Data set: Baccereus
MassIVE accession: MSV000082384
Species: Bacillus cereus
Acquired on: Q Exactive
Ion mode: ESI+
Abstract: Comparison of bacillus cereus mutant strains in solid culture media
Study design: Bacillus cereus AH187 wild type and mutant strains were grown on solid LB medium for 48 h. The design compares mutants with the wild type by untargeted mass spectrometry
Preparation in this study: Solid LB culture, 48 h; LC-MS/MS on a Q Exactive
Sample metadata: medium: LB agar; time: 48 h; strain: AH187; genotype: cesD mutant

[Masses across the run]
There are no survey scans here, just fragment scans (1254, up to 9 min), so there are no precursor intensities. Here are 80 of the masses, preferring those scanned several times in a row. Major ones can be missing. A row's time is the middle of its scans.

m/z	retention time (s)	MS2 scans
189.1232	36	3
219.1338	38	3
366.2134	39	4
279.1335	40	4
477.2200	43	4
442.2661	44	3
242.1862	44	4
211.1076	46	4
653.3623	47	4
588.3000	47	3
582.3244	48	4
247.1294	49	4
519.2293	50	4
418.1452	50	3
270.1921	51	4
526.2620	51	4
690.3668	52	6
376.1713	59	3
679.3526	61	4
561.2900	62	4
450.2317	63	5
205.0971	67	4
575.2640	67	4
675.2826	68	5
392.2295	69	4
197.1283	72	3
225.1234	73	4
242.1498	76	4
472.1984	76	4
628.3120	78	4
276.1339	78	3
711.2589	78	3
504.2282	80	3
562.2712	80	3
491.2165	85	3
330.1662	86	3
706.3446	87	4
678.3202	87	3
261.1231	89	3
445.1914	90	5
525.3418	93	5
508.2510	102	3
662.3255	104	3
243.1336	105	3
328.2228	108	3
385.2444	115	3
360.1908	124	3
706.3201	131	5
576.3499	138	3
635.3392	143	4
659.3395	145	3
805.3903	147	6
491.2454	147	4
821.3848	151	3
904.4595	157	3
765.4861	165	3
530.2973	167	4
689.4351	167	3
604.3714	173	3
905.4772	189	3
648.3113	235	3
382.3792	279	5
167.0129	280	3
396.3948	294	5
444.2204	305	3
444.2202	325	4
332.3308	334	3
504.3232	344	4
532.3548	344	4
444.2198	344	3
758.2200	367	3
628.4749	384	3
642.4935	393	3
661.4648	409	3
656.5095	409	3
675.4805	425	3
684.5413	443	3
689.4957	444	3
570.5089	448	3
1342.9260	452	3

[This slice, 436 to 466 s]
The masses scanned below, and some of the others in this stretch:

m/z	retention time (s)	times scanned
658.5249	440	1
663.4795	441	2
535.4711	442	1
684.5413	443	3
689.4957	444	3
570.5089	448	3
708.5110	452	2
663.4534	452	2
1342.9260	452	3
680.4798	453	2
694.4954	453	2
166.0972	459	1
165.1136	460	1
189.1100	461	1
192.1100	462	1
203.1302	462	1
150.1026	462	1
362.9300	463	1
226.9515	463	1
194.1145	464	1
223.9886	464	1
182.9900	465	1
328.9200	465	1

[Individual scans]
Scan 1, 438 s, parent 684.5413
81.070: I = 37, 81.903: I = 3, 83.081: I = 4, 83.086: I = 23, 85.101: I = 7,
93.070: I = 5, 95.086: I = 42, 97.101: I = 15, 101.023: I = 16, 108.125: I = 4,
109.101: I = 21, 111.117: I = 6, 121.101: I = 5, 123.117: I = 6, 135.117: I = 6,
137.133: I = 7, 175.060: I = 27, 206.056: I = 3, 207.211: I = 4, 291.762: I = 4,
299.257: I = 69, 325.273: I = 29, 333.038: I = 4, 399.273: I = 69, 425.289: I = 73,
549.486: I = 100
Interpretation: Best ion formula, uncertain: C39H74NO8+.
Annotated peaks:
m/z 81.070 C6H9+
m/z 83.086 C6H11+
m/z 85.101 C6H13+
m/z 93.070 C7H9+
m/z 95.086 C7H11+
m/z 97.101 C7H13+
m/z 101.023 C4H5O3+
m/z 109.101 C8H13+
m/z 111.117 C8H15+
m/z 121.101 C9H13+
m/z 123.117 C9H15+
m/z 135.117 C10H15+
m/z 137.133 C10H17+
m/z 175.060 C7H11O5+
m/z 299.257 C18H35O3+
m/z 325.273 C20H37O3+
m/z 399.273 C22H39O6+
m/z 425.289 C24H41O6+
m/z 549.486 C35H65O4+ loss of C4H9NO4

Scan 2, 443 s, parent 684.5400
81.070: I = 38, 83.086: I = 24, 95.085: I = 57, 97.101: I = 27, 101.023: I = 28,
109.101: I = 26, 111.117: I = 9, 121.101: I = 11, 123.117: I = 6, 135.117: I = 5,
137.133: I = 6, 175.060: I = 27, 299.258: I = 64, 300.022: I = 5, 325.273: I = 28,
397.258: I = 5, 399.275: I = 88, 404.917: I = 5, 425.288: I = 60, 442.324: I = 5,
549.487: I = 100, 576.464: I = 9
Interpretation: Best ion formula, uncertain: C39H74NO8+.
Annotated peaks:
m/z 81.070 C6H9+
m/z 83.086 C6H11+
m/z 95.085 C7H11+
m/z 97.101 C7H13+
m/z 101.023 C4H5O3+
m/z 109.101 C8H13+
m/z 111.117 C8H15+
m/z 121.101 C9H13+
m/z 123.117 C9H15+
m/z 135.117 C10H15+
m/z 137.133 C10H17+
m/z 175.060 C7H11O5+
m/z 299.258 C18H35O3+
m/z 325.273 C20H37O3+
m/z 397.258 C22H37O6+
m/z 399.275 C22H39O6+
m/z 425.288 C24H41O6+
m/z 549.487 C35H65O4+ loss of C4H9NO4

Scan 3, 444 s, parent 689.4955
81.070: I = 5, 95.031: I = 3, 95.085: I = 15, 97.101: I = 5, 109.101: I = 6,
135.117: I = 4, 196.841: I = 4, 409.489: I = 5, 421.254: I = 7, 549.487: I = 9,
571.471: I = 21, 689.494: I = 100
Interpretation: Best ion formula, uncertain: C39H70NaO8+.
Annotated peaks:
m/z 81.070 C6H9+
m/z 95.085 C7H11+
m/z 97.101 C7H13+
m/z 109.101 C8H13+
m/z 135.117 C10H15+
m/z 421.254 C22H38NaO6+
m/z 689.494 C39H70NaO8+ (precursor)

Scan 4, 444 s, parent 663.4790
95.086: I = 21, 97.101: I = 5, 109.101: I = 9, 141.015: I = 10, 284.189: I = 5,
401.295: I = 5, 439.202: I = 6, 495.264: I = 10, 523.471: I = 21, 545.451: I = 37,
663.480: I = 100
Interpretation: The ion is C37H68NaO8+. Class: Glycerolipids.
Annotated peaks:
m/z 95.086 C7H11+
m/z 97.101 C7H13+
m/z 109.101 C8H13+
m/z 141.015 C4H6NaO4+
m/z 663.480 C37H68NaO8+ (precursor)

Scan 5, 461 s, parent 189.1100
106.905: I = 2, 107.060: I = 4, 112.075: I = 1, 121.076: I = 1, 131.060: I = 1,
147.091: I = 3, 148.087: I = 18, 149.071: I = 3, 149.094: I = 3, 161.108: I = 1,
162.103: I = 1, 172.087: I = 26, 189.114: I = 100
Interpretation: Low-mass fragments fit 107.060 C6H7N2+.

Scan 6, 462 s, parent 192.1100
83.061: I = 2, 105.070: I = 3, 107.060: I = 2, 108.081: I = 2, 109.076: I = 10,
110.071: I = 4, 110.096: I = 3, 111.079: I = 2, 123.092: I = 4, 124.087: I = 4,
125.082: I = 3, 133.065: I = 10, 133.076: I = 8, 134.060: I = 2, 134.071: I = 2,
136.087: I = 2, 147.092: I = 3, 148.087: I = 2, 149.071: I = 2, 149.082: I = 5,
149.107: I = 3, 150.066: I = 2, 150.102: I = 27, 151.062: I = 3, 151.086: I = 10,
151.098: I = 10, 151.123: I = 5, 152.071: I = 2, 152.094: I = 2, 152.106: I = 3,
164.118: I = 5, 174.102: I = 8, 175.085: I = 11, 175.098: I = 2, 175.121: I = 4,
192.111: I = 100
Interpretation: Low-mass fragments fit 151.098 C7H11N4+, 150.102 C8H12N3+, 149.082 C7H9N4+, 148.087 C8H10N3+, 134.071 C7H8N3+, 125.082 C5H9N4+, 124.087 C6H10N3+, 123.092 C7H11N2+, 110.096 C7H12N+, 109.076 C6H9N2+, 108.081 C7H10N+, 83.061 C4H7N2+.

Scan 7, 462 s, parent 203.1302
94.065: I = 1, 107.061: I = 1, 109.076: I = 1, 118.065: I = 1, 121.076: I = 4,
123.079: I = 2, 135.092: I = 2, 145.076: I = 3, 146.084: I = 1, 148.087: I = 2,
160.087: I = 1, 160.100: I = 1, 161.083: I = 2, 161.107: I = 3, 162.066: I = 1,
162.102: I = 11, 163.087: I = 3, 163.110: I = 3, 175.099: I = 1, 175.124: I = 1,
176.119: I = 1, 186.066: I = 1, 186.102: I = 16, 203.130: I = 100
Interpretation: Best ion formula, uncertain: C11H15N4+.
Annotated peaks:
m/z 109.076 C6H9N2+ loss of C5H6N2
m/z 121.076 C7H9N2+ loss of C4H6N2
m/z 135.092 C8H11N2+ loss of C3H4N2
m/z 145.076 C9H9N2+ loss of C2H6N2
m/z 148.087 C8H10N3+ loss of C3H5N
m/z 160.087 C9H10N3+ loss of C2H5N
m/z 161.083 C8H9N4+ loss of C3H6
m/z 161.107 C10H13N2+ loss of CH2N2
m/z 162.102 C9H12N3+ loss of C2H3N
m/z 163.110 C9H13N3+•
m/z 175.099 C9H11N4+ loss of C2H4
m/z 186.102 C11H12N3+ loss of NH3
m/z 203.130 C11H15N4+ (precursor)

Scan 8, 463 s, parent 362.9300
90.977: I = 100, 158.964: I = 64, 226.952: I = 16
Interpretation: Reads as salt cluster ion.

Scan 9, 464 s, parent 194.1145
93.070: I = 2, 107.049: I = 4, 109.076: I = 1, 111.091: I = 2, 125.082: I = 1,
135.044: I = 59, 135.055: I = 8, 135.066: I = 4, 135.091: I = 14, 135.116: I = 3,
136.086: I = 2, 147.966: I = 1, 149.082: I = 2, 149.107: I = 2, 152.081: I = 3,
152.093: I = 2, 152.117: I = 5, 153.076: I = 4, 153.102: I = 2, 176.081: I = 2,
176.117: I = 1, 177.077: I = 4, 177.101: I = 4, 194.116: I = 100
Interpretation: Low-mass fragments fit 152.117 C8H14N3+, 135.091 C8H11N2+.

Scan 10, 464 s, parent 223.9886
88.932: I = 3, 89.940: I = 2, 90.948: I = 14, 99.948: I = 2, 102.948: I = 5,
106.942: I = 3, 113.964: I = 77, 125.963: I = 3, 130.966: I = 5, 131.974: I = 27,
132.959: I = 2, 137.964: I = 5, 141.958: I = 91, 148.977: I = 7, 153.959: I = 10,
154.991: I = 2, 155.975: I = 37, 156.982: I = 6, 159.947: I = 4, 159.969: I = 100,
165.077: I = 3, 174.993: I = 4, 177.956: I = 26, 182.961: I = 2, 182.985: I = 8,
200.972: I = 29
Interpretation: Reads as inorganic or metal-containing ion.

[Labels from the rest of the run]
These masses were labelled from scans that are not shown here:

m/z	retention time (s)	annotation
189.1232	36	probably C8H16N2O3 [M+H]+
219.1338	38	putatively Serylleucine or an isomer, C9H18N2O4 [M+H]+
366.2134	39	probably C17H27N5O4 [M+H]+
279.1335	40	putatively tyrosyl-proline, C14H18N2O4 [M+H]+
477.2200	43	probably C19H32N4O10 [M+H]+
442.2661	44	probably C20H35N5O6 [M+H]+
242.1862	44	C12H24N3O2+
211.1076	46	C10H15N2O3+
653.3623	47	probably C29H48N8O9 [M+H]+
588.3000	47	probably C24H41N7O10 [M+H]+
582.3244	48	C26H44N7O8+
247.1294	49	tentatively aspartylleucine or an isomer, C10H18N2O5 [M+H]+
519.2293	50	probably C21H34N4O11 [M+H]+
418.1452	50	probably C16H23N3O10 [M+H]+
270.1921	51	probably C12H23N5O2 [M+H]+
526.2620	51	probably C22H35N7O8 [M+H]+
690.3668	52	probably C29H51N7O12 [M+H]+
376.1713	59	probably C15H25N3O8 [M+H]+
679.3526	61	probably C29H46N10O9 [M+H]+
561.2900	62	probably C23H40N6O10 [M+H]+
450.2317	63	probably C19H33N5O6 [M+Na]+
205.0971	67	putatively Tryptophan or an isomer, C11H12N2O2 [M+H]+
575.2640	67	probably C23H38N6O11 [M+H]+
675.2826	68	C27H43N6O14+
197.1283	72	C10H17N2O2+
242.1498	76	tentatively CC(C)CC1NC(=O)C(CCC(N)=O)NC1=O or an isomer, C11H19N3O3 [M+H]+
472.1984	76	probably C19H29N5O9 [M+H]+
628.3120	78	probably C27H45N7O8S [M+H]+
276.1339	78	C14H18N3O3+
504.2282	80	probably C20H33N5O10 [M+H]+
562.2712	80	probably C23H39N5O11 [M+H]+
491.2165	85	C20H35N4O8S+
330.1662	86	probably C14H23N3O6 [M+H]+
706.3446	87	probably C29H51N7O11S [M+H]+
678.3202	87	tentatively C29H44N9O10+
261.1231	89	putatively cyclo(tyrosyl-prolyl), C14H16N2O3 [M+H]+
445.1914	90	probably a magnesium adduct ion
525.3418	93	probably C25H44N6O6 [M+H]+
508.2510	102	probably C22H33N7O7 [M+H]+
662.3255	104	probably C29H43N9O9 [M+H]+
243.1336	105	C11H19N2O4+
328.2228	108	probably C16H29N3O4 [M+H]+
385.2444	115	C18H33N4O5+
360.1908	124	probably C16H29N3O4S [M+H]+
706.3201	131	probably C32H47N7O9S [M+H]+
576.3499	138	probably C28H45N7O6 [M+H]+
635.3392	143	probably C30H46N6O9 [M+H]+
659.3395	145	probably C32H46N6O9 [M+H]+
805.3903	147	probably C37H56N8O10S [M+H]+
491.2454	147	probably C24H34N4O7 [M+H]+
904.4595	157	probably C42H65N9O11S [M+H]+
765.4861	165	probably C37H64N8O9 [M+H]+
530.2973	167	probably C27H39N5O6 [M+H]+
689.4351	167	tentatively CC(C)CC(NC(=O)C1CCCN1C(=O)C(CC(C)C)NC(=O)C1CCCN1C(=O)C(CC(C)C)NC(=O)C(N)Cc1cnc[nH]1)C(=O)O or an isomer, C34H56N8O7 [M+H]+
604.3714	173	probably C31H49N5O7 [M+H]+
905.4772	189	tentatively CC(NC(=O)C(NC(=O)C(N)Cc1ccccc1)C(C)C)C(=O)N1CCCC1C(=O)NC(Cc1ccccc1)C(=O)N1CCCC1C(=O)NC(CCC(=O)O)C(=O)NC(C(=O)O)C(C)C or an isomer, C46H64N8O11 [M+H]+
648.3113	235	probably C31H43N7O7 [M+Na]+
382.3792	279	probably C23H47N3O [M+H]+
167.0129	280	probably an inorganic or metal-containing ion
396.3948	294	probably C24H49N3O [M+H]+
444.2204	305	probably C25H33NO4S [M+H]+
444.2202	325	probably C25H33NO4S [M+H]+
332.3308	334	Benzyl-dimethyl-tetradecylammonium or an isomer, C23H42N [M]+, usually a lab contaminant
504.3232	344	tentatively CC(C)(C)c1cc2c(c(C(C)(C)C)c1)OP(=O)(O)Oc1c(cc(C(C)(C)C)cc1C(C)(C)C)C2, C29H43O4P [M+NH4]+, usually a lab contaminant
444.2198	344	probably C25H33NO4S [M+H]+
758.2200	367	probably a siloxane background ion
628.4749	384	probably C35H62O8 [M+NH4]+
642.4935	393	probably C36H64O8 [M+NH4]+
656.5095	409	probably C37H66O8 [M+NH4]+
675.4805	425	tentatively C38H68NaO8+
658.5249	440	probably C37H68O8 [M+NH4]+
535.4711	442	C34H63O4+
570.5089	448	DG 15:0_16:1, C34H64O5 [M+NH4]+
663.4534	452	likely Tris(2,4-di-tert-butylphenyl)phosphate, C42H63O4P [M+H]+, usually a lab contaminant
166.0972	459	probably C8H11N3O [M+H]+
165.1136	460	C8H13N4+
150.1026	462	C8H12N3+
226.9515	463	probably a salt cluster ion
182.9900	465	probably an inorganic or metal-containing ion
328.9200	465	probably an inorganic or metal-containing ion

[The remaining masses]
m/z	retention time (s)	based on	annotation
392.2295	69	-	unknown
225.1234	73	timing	probably [M+H-NH3]+ of the molecule that gives 242.1498 (tentatively CC(C)CC1NC(=O)C(CCC(N)=O)NC1=O or an isomer)
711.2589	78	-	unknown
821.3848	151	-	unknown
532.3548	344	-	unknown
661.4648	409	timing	probably [M+Na]+ of the molecule that gives 656.5095 (C37H66O8)
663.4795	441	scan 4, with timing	probably [M+Na]+ of the molecule that gives 658.5249 (C37H68O8)
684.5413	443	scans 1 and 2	tentatively C39H74NO8+
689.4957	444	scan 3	tentatively C39H70NaO8+
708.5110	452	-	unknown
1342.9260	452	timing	probably [2M+NH4]+ of the molecule that gives 663.4534 (likely Tris(2,4-di-tert-butylphenyl)phosphate), usually a lab contaminant
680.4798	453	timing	probably [M+NH4]+ of the molecule that gives 663.4534 (likely Tris(2,4-di-tert-butylphenyl)phosphate), usually a lab contaminant
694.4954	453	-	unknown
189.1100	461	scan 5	unknown
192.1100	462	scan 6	unknown
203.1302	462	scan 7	tentatively C11H15N4+
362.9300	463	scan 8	probably a salt cluster ion
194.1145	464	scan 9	unknown
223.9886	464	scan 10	probably an inorganic or metal-containing ion

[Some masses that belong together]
- At 76 s, 2 masses probably come from one molecule, tentatively CC(C)CC1NC(=O)C(CCC(N)=O)NC1=O or an isomer (C11H19N3O3): 242.1498 [M+H]+ and 225.1234 [M+H-NH3]+.
- At 409 s, 2 masses probably come from one molecule, C37H66O8: 656.5095 [M+NH4]+ and 661.4648 [M+Na]+.
- At 440 s, 2 masses probably come from one molecule, C37H68O8: 658.5249 [M+NH4]+ and 663.4795 [M+Na]+.
- At 452 s, 3 masses probably come from one molecule, likely Tris(2,4-di-tert-butylphenyl)phosphate (C42H63O4P), usually a lab contaminant: 663.4534 [M+H]+, 680.4798 [M+NH4]+ and 1342.9260 [2M+NH4]+.